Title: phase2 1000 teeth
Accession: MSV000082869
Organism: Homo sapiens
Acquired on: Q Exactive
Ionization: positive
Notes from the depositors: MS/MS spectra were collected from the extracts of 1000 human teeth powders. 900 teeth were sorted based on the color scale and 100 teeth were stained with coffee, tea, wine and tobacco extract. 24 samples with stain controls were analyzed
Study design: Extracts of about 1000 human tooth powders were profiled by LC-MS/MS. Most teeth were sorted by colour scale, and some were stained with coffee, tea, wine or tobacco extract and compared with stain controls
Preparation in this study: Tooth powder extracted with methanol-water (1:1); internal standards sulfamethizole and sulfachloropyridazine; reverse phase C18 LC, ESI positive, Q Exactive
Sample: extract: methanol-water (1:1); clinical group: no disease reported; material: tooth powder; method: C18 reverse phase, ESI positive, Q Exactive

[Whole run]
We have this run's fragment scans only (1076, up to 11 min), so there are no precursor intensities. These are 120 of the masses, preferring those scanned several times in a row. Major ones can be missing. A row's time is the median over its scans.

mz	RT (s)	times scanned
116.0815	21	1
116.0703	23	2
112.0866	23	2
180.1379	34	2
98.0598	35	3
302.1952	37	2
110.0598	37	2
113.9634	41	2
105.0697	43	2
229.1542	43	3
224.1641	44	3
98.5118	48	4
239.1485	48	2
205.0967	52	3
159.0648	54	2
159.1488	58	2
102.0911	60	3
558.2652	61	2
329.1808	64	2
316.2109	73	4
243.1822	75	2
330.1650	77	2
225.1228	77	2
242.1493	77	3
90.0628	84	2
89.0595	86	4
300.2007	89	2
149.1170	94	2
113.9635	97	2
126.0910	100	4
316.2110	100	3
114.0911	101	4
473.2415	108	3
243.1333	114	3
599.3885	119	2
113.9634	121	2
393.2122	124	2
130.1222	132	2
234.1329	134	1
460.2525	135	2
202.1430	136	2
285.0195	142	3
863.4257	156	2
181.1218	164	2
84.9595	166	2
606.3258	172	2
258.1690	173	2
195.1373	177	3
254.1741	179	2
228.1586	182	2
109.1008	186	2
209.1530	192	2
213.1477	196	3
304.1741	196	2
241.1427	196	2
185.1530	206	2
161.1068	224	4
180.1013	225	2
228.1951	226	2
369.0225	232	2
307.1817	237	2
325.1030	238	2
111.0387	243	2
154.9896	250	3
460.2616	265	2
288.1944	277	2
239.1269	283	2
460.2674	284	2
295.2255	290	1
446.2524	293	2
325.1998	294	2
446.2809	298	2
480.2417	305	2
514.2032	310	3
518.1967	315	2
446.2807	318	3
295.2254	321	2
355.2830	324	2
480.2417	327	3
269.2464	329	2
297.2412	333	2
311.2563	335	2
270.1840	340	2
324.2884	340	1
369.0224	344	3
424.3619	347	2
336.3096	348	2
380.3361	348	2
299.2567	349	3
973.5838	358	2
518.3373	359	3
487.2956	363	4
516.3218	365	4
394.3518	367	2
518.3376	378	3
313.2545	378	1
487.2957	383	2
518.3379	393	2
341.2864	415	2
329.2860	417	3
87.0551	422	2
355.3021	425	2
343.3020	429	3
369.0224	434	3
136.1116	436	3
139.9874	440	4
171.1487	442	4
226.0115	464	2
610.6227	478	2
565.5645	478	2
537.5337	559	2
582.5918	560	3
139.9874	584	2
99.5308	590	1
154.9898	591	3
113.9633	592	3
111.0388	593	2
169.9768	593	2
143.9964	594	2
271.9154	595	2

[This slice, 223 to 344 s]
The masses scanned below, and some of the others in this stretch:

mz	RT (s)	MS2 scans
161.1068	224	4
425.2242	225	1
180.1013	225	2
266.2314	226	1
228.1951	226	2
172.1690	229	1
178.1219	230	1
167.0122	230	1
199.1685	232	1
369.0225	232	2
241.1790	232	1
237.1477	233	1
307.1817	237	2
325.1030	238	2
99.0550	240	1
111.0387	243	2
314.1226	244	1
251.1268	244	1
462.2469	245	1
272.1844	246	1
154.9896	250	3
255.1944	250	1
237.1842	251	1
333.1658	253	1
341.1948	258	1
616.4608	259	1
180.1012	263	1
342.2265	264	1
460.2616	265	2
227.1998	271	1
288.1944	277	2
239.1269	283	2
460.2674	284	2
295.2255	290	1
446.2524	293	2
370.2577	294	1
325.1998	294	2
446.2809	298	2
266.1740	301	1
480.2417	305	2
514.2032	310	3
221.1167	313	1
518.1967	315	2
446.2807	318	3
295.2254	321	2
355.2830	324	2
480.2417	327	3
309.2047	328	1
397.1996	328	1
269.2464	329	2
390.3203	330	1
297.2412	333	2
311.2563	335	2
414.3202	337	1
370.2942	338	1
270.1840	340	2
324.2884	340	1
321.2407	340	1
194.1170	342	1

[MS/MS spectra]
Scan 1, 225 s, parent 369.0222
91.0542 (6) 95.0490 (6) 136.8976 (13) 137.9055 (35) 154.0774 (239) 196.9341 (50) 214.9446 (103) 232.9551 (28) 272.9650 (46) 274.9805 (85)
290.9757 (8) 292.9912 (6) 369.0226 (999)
Reads as inorganic or metal-containing ion. Estimated probability 0.80.

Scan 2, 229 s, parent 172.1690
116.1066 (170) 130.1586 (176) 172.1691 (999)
Ion C10H22NO+, likely [M+H]+ of C10H21NO; structure open. Estimated probability 0.99. Class: Carboxylic acids and derivatives.
Ranked candidates for C10H21NO [M+H]+: N,N-Dibutylacetamide, CCCCN(CCCC)C(C)=O (0.39); other (0.61)
Annotated peaks: 172.1691 precursor; 130.1586 C8H20N+; 116.1066 C6H14NO+

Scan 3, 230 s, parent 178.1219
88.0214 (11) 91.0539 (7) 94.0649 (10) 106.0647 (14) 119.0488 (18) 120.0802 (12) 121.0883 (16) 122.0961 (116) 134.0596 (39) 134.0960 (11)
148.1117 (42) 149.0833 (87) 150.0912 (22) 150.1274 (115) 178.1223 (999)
4-(Diethylamino)benzaldehyde, C11H15NO, [M+H]+, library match (level 2). SMILES CCN(CC)c1ccc(C=O)cc1.
Annotated peaks: 178.1223 precursor; 150.1274 C10H16N+; 150.0912 C9H12NO+; 149.0833 C9H11NO+•; 148.1117 C10H14N+; 134.0960 C9H12N+; 134.0596 C8H8NO+; 122.0961 C8H12N+; 121.0883 C8H11N+•; 106.0647 C7H8N+; 94.0649 C6H8N+

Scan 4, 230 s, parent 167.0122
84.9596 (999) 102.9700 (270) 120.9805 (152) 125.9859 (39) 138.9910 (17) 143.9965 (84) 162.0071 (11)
Reads as inorganic or metal-containing ion. Estimated probability 0.80.

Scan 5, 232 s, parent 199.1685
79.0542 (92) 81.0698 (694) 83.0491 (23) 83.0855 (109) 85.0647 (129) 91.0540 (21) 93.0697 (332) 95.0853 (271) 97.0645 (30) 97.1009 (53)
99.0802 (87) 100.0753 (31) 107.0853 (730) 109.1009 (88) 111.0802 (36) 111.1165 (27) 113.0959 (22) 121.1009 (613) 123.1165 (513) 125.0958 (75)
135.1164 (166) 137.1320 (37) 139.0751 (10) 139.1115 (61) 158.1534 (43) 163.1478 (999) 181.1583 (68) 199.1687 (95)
Ion C12H23O2+, likely [M+H]+ of C12H22O2; structure open. Estimated probability 0.83.
Annotated peaks: 199.1687 precursor; 181.1583 C12H21O+; 163.1478 C12H19+; 139.1115 C9H15O+; 135.1164 C10H15+; 125.0958 C8H13O+; 123.1165 C9H15+; 121.1009 C9H13+; 109.1009 C8H13+; 107.0853 C8H11+; 99.0802 C6H11O+; 97.1009 C7H13+; 95.0853 C7H11+; 93.0697 C7H9+; 85.0647 C5H9O+; 83.0855 C6H11+; 81.0698 C6H9+; 79.0542 C6H7+

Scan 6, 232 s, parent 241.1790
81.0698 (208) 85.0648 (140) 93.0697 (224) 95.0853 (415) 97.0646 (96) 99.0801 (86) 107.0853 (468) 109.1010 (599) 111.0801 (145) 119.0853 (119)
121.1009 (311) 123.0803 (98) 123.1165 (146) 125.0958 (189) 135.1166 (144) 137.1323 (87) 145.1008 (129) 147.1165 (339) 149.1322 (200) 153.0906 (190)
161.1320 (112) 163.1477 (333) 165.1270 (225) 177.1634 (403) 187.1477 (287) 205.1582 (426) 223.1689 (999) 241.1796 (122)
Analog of FA 18:2;O; mass difference -56.0626, -C4H8. Likely C14H24O3, observed as [M+H]+. Suggests C4H8 fewer (shorter chain). Treat the relationship as a lead only.
Annotated peaks: 241.1796 precursor; 223.1689 C14H23O2+; 205.1582 C14H21O+; 187.1477 C14H19+; 177.1634 C13H21+; 165.1270 C11H17O+; 163.1477 C12H19+; 161.1320 C12H17+; 153.0906 C9H13O2+; 149.1322 C11H17+; 147.1165 C11H15+; 145.1008 C11H13+; 137.1323 C10H17+; 135.1166 C10H15+; 125.0958 C8H13O+; 123.1165 C9H15+; 123.0803 C8H11O+; 121.1009 C9H13+; 119.0853 C9H11+; 111.0801 C7H11O+; 109.1010 C8H13+; 107.0853 C8H11+; 99.0801 C6H11O+; 97.0646 C6H9O+; 95.0853 C7H11+; 93.0697 C7H9+; 81.0698 C6H9+

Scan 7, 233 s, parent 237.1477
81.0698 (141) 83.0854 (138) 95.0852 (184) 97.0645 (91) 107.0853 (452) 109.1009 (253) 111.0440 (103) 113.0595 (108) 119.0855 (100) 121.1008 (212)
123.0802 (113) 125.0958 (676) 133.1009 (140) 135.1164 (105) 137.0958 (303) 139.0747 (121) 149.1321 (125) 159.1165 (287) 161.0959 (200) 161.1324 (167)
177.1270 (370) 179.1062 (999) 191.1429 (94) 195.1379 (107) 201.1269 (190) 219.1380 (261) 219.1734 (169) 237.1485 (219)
Ion C14H21O3+, likely [M+H]+ of C14H20O3; structure open. Estimated probability 0.76.
Ranked candidates for C14H20O3 [M+H]+: CC(=O)C=C(C)C12OOC(C=C1C)CC2(C)C (0.34); CC(=O)C=C(C)C12OC1(C)C1OC1CC2(C)C (0.06); CC(=O)CCCC(C)=CC1CC(C)=CC(=O)O1 (0.04); other (0.56)
Annotated peaks: 237.1485 precursor; 219.1380 C14H19O2+; 201.1269 C14H17O+; 195.1379 C12H19O2+; 191.1429 C13H19O+; 179.1062 C11H15O2+; 177.1270 C12H17O+; 161.1324 C12H17+; 161.0959 C11H13O+; 159.1165 C12H15+; 149.1321 C11H17+; 139.0747 C8H11O2+; 137.0958 C9H13O+; 135.1164 C10H15+; 133.1009 C10H13+; 125.0958 C8H13O+; 123.0802 C8H11O+; 121.1008 C9H13+; 119.0855 C9H11+; 113.0595 C6H9O2+; 111.0440 C6H7O2+; 109.1009 C8H13+; 107.0853 C8H11+; 97.0645 C6H9O+; 95.0852 C7H11+; 83.0854 C6H11+; 81.0698 C6H9+

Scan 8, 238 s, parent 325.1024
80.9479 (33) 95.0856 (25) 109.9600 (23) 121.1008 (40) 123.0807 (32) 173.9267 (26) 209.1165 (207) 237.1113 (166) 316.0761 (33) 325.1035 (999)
Best ion formula, uncertain: C17H18NaO5+. A better scan would help confirm this.

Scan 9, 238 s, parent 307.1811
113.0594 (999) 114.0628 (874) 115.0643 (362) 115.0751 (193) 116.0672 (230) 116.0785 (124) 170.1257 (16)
No annotation.

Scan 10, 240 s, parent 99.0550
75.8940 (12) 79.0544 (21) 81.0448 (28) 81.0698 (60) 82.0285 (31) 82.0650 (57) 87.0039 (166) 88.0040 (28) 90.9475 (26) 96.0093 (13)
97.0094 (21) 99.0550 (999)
Ion C4H7N2O+, likely [M+H]+ of C4H6N2O; structure open.

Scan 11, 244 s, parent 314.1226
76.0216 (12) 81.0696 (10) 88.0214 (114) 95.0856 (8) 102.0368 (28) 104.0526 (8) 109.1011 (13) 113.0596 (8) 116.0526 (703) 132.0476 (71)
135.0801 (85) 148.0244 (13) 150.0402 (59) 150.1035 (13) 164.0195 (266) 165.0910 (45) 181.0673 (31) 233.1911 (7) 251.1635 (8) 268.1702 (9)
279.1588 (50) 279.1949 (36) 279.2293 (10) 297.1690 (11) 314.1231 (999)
Best ion formula, uncertain: C14H20NO7+. This spectrum alone may not be enough to confirm it.

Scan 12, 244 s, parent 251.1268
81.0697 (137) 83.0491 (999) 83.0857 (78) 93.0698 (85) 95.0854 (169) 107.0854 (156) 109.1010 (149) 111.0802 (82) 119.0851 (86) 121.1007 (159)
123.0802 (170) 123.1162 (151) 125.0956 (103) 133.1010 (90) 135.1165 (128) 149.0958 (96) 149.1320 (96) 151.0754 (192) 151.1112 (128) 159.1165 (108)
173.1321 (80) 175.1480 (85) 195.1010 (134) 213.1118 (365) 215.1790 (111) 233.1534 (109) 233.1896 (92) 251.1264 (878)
Composition C14H19O4+; not identified further. Estimated probability 0.99.
Annotated peaks: 251.1264 precursor; 213.1118 C11H17O4+; 195.1010 C11H15O3+; 173.1321 C13H17+; 159.1165 C12H15+; 151.1112 C10H15O+; 151.0754 C9H11O2+; 149.1320 C11H17+; 149.0958 C10H13O+; 135.1165 C10H15+; 133.1010 C10H13+; 125.0956 C8H13O+; 123.1162 C9H15+; 123.0802 C8H11O+; 121.1007 C9H13+; 119.0851 C9H11+; 111.0802 C7H11O+; 109.1010 C8H13+; 107.0854 C8H11+; 95.0854 C7H11+; 93.0698 C7H9+; 83.0857 C6H11+; 83.0491 C5H7O+; 81.0697 C6H9+

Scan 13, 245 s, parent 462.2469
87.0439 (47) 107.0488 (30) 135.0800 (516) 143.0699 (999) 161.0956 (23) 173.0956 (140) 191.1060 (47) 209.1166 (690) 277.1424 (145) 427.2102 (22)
Ion C25H36NO7+, likely [M+NH4]+ of C25H32O7; structure open. Estimated probability 0.99. Class: Benzene and substituted derivatives.
Ranked candidates for C25H32O7 [M+NH4]+: C=C(C)C(=O)OCC(O)COc1ccc(C(C)(C)c2ccc(OCC(O)CO)cc2)cc1 (in silico) (0.23); other (0.77)
Annotated peaks: 277.1424 C16H21O4+; 209.1166 C12H17O3+; 191.1060 C12H15O2+; 173.0956 C12H13O+; 143.0699 C7H11O3+; 135.0800 C9H11O+; 87.0439 C4H7O2+

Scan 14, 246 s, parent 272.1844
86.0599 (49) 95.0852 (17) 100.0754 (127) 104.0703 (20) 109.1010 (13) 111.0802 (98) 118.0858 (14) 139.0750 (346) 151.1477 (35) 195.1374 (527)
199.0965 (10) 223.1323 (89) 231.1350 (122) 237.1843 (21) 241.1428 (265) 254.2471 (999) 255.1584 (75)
Ion C14H26NO4+, likely [M+NH4]+ of C14H22O4; structure open. Estimated probability 0.96.
Annotated peaks: 255.1584 C14H23O4+; 241.1428 C13H21O4+; 223.1323 C13H19O3+; 195.1374 C12H19O2+; 139.0750 C8H11O2+; 111.0802 C7H11O+

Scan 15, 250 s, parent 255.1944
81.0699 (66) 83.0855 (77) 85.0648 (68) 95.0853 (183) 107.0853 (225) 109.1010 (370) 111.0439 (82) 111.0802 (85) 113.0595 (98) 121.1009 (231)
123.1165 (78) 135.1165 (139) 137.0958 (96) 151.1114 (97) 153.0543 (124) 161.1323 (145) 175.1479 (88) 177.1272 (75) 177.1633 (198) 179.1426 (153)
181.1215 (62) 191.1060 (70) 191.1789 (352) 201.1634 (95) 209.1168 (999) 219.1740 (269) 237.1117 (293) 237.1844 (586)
Composition C15H27O3+; not identified further. Estimated probability 1.00.
Annotated peaks: 237.1844 C15H25O2+; 219.1740 C15H23O+; 201.1634 C15H21+; 191.1789 C14H23+; 181.1215 C11H17O2+; 179.1426 C12H19O+; 177.1633 C13H21+; 177.1272 C12H17O+; 175.1479 C13H19+; 161.1323 C12H17+; 151.1114 C10H15O+; 137.0958 C9H13O+; 135.1165 C10H15+; 123.1165 C9H15+; 121.1009 C9H13+; 113.0595 C6H9O2+; 111.0802 C7H11O+; 111.0439 C6H7O2+; 109.1010 C8H13+; 107.0853 C8H11+; 95.0853 C7H11+; 85.0648 C5H9O+; 83.0855 C6H11+; 81.0699 C6H9+

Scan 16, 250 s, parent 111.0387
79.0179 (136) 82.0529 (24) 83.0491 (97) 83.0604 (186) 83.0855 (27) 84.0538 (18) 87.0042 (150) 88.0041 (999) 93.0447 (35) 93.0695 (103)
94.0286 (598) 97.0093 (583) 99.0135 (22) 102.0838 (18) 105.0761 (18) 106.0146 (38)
Unknown.

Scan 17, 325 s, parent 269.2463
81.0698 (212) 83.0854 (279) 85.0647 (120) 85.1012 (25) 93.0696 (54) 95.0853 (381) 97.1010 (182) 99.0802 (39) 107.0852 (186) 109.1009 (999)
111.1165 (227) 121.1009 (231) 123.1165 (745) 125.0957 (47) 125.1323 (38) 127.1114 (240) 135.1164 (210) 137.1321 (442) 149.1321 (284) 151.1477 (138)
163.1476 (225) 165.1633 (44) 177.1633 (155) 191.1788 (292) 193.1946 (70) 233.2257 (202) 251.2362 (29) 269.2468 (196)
Composition C17H33O2+; not identified further. Estimated probability 1.00.
Annotated peaks: 269.2468 precursor; 233.2257 C17H29+; 193.1946 C14H25+; 191.1788 C14H23+; 165.1633 C12H21+; 151.1477 C11H19+; 137.1321 C10H17+; 135.1164 C10H15+; 127.1114 C8H15O+; 125.0957 C8H13O+; 123.1165 C9H15+; 121.1009 C9H13+; 111.1165 C8H15+; 109.1009 C8H13+; 107.0852 C8H11+; 97.1010 C7H13+; 95.0853 C7H11+; 93.0696 C7H9+; 85.0647 C5H9O+; 83.0854 C6H11+; 81.0698 C6H9+

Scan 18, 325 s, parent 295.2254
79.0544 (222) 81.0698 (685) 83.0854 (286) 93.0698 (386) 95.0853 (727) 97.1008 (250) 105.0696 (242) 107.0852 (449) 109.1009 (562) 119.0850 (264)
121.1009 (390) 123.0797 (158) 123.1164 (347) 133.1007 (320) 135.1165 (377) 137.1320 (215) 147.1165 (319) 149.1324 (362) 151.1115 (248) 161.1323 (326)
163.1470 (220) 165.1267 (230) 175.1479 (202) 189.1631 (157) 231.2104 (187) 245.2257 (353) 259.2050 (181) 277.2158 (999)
Composition C18H31O3+; not identified further. Estimated probability 1.00.
Annotated peaks: 277.2158 C18H29O2+; 259.2050 C18H27O+; 231.2104 C17H27+; 189.1631 C14H21+; 175.1479 C13H19+; 165.1267 C11H17O+; 163.1470 C12H19+; 161.1323 C12H17+; 151.1115 C10H15O+; 149.1324 C11H17+; 147.1165 C11H15+; 137.1320 C10H17+; 135.1165 C10H15+; 133.1007 C10H13+; 123.1164 C9H15+; 123.0797 C8H11O+; 121.1009 C9H13+; 119.0850 C9H11+; 109.1009 C8H13+; 107.0852 C8H11+; 105.0696 C8H9+; 97.1008 C7H13+; 95.0853 C7H11+; 93.0698 C7H9+; 83.0854 C6H11+; 81.0698 C6H9+; 79.0544 C6H7+

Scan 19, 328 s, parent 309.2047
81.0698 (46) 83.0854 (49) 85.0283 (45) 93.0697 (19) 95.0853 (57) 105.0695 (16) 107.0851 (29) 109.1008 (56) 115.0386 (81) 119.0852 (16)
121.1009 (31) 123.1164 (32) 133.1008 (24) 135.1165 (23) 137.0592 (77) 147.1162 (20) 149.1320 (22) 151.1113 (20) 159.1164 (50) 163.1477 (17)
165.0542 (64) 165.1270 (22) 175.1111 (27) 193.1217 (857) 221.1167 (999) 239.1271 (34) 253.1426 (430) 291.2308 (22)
Ion C18H29O4+, likely [M+H]+ of C18H28O4; structure open. Estimated probability 0.96.
Annotated peaks: 253.1426 C14H21O4+; 221.1167 C13H17O3+; 193.1217 C12H17O2+; 165.0542 C9H9O3+; 159.1164 C12H15+; 137.0592 C8H9O2+; 115.0386 C5H7O3+; 109.1008 C8H13+; 95.0853 C7H11+; 85.0283 C4H5O2+; 83.0854 C6H11+; 81.0698 C6H9+

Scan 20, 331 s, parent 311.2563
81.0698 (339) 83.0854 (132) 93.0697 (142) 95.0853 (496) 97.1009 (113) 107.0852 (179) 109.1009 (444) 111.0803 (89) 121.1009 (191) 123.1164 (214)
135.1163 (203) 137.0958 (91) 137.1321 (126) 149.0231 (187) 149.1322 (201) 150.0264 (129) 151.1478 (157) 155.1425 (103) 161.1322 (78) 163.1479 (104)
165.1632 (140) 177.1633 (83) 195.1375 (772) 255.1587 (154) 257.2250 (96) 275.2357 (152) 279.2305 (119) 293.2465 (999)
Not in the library, but it fragments like FA 18:2 offset by +30.0106 = +CH2O. Likely C19H34O3, observed as [M+H]+. Treat the relationship as a lead only.
Annotated peaks: 293.2465 C19H33O2+; 275.2357 C19H31O+; 195.1375 C12H19O2+; 165.1632 C12H21+; 163.1479 C12H19+; 161.1322 C12H17+; 155.1425 C10H19O+; 151.1478 C11H19+; 149.1322 C11H17+; 137.1321 C10H17+; 137.0958 C9H13O+; 135.1163 C10H15+; 123.1164 C9H15+; 121.1009 C9H13+; 111.0803 C7H11O+; 109.1009 C8H13+; 107.0852 C8H11+; 97.1009 C7H13+; 95.0853 C7H11+; 93.0697 C7H9+; 83.0854 C6H11+; 81.0698 C6H9+

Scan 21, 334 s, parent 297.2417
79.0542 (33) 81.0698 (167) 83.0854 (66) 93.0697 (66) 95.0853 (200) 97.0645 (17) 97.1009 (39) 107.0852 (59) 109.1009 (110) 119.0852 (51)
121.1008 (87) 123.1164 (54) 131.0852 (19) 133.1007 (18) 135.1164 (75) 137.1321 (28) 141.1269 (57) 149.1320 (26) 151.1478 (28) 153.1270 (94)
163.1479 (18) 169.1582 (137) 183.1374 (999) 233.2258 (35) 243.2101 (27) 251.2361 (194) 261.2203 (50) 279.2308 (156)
Composition C18H33O3+; not identified further. Estimated probability 0.99.
Annotated peaks: 279.2308 C18H31O2+; 261.2203 C18H29O+; 251.2361 C17H31O+; 183.1374 C11H19O2+; 169.1582 C11H21O+; 153.1270 C10H17O+; 141.1269 C9H17O+; 135.1164 C10H15+; 123.1164 C9H15+; 121.1008 C9H13+; 119.0852 C9H11+; 109.1009 C8H13+; 107.0852 C8H11+; 95.0853 C7H11+; 93.0697 C7H9+; 83.0854 C6H11+; 81.0698 C6H9+

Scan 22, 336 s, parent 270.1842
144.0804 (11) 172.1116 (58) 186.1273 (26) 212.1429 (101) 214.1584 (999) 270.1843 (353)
Ion C18H24NO+, likely [M+H]+ of C18H23NO; structure open. Estimated probability 0.88.
Annotated peaks: 270.1843 precursor; 214.1584 C15H20N+; 212.1429 C15H18N+; 172.1116 C12H14N+

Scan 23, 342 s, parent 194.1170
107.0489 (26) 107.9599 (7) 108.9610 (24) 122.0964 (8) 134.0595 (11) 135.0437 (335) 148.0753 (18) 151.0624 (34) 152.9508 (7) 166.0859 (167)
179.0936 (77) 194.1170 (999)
Composition C11H16NO2+; not identified further. Estimated probability 1.00.
Ranked candidates: Ethyl 4-(dimethylamino)benzoate, CCOC(=O)c1ccc(N(C)C)cc1 as [M+H]+ (0.24); 2-ethoxy-4-[1-hydroxy-2-(methylamino)ethyl]phenol, CCOc1cc(C(O)CNC)ccc1O as [M+H-H2O]+ (0.07); other (0.69)
Annotated peaks: 194.1170 precursor; 179.0936 C10H13NO2+•; 166.0859 C9H12NO2+; 151.0624 C8H9NO2+•; 148.0753 C9H10NO+; 135.0437 C8H7O2+; 107.0489 C7H7O+

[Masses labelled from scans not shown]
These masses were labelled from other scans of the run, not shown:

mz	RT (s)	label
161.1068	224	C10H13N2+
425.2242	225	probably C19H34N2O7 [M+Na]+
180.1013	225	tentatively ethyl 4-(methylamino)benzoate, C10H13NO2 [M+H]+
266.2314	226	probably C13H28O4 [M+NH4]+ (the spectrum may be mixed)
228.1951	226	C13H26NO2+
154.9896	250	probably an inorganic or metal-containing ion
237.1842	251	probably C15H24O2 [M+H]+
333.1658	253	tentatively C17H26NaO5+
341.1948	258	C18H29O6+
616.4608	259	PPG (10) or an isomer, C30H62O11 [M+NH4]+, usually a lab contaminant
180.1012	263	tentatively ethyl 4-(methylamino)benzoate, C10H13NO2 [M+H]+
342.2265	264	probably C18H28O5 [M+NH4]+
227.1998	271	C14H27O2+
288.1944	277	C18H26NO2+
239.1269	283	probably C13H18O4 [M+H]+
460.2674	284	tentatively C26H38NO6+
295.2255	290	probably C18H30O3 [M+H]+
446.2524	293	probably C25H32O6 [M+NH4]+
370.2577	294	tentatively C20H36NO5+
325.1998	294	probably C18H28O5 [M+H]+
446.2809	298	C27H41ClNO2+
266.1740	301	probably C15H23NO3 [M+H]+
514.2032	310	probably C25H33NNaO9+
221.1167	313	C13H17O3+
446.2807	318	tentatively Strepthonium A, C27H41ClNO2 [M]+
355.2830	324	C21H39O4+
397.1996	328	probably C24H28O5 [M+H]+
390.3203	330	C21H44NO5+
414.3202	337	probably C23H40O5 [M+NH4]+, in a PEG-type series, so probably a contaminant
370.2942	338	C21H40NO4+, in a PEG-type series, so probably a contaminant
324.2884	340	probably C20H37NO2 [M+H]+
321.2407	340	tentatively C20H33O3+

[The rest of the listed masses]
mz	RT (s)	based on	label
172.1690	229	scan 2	probably C10H21NO [M+H]+
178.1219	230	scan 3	putatively 4-(Diethylamino)benzaldehyde, C11H15NO [M+H]+
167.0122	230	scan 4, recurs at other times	probably an inorganic or metal-containing ion (perhaps background, or a peak's tail)
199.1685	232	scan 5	probably C12H22O2 [M+H]+
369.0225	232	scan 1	probably an inorganic or metal-containing ion
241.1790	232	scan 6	probably C14H24O3 [M+H]+
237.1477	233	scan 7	probably C14H20O3 [M+H]+
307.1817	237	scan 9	unknown
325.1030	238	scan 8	tentatively C17H18NaO5+
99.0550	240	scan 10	probably C4H6N2O [M+H]+
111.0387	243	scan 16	unknown
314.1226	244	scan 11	tentatively C14H20NO7+
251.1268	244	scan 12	C14H19O4+
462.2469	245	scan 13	probably C25H32O7 [M+NH4]+
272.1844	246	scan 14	probably C14H22O4 [M+NH4]+
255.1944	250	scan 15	C15H27O3+
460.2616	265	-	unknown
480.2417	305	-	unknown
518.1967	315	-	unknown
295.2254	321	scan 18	C18H31O3+
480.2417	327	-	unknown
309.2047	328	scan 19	probably C18H28O4 [M+H]+
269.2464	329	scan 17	C17H33O2+
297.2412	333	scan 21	C18H33O3+
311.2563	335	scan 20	probably C19H34O3 [M+H]+
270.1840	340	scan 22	probably C18H23NO [M+H]+
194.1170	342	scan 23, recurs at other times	C11H16NO2+ (perhaps background, or a peak's tail)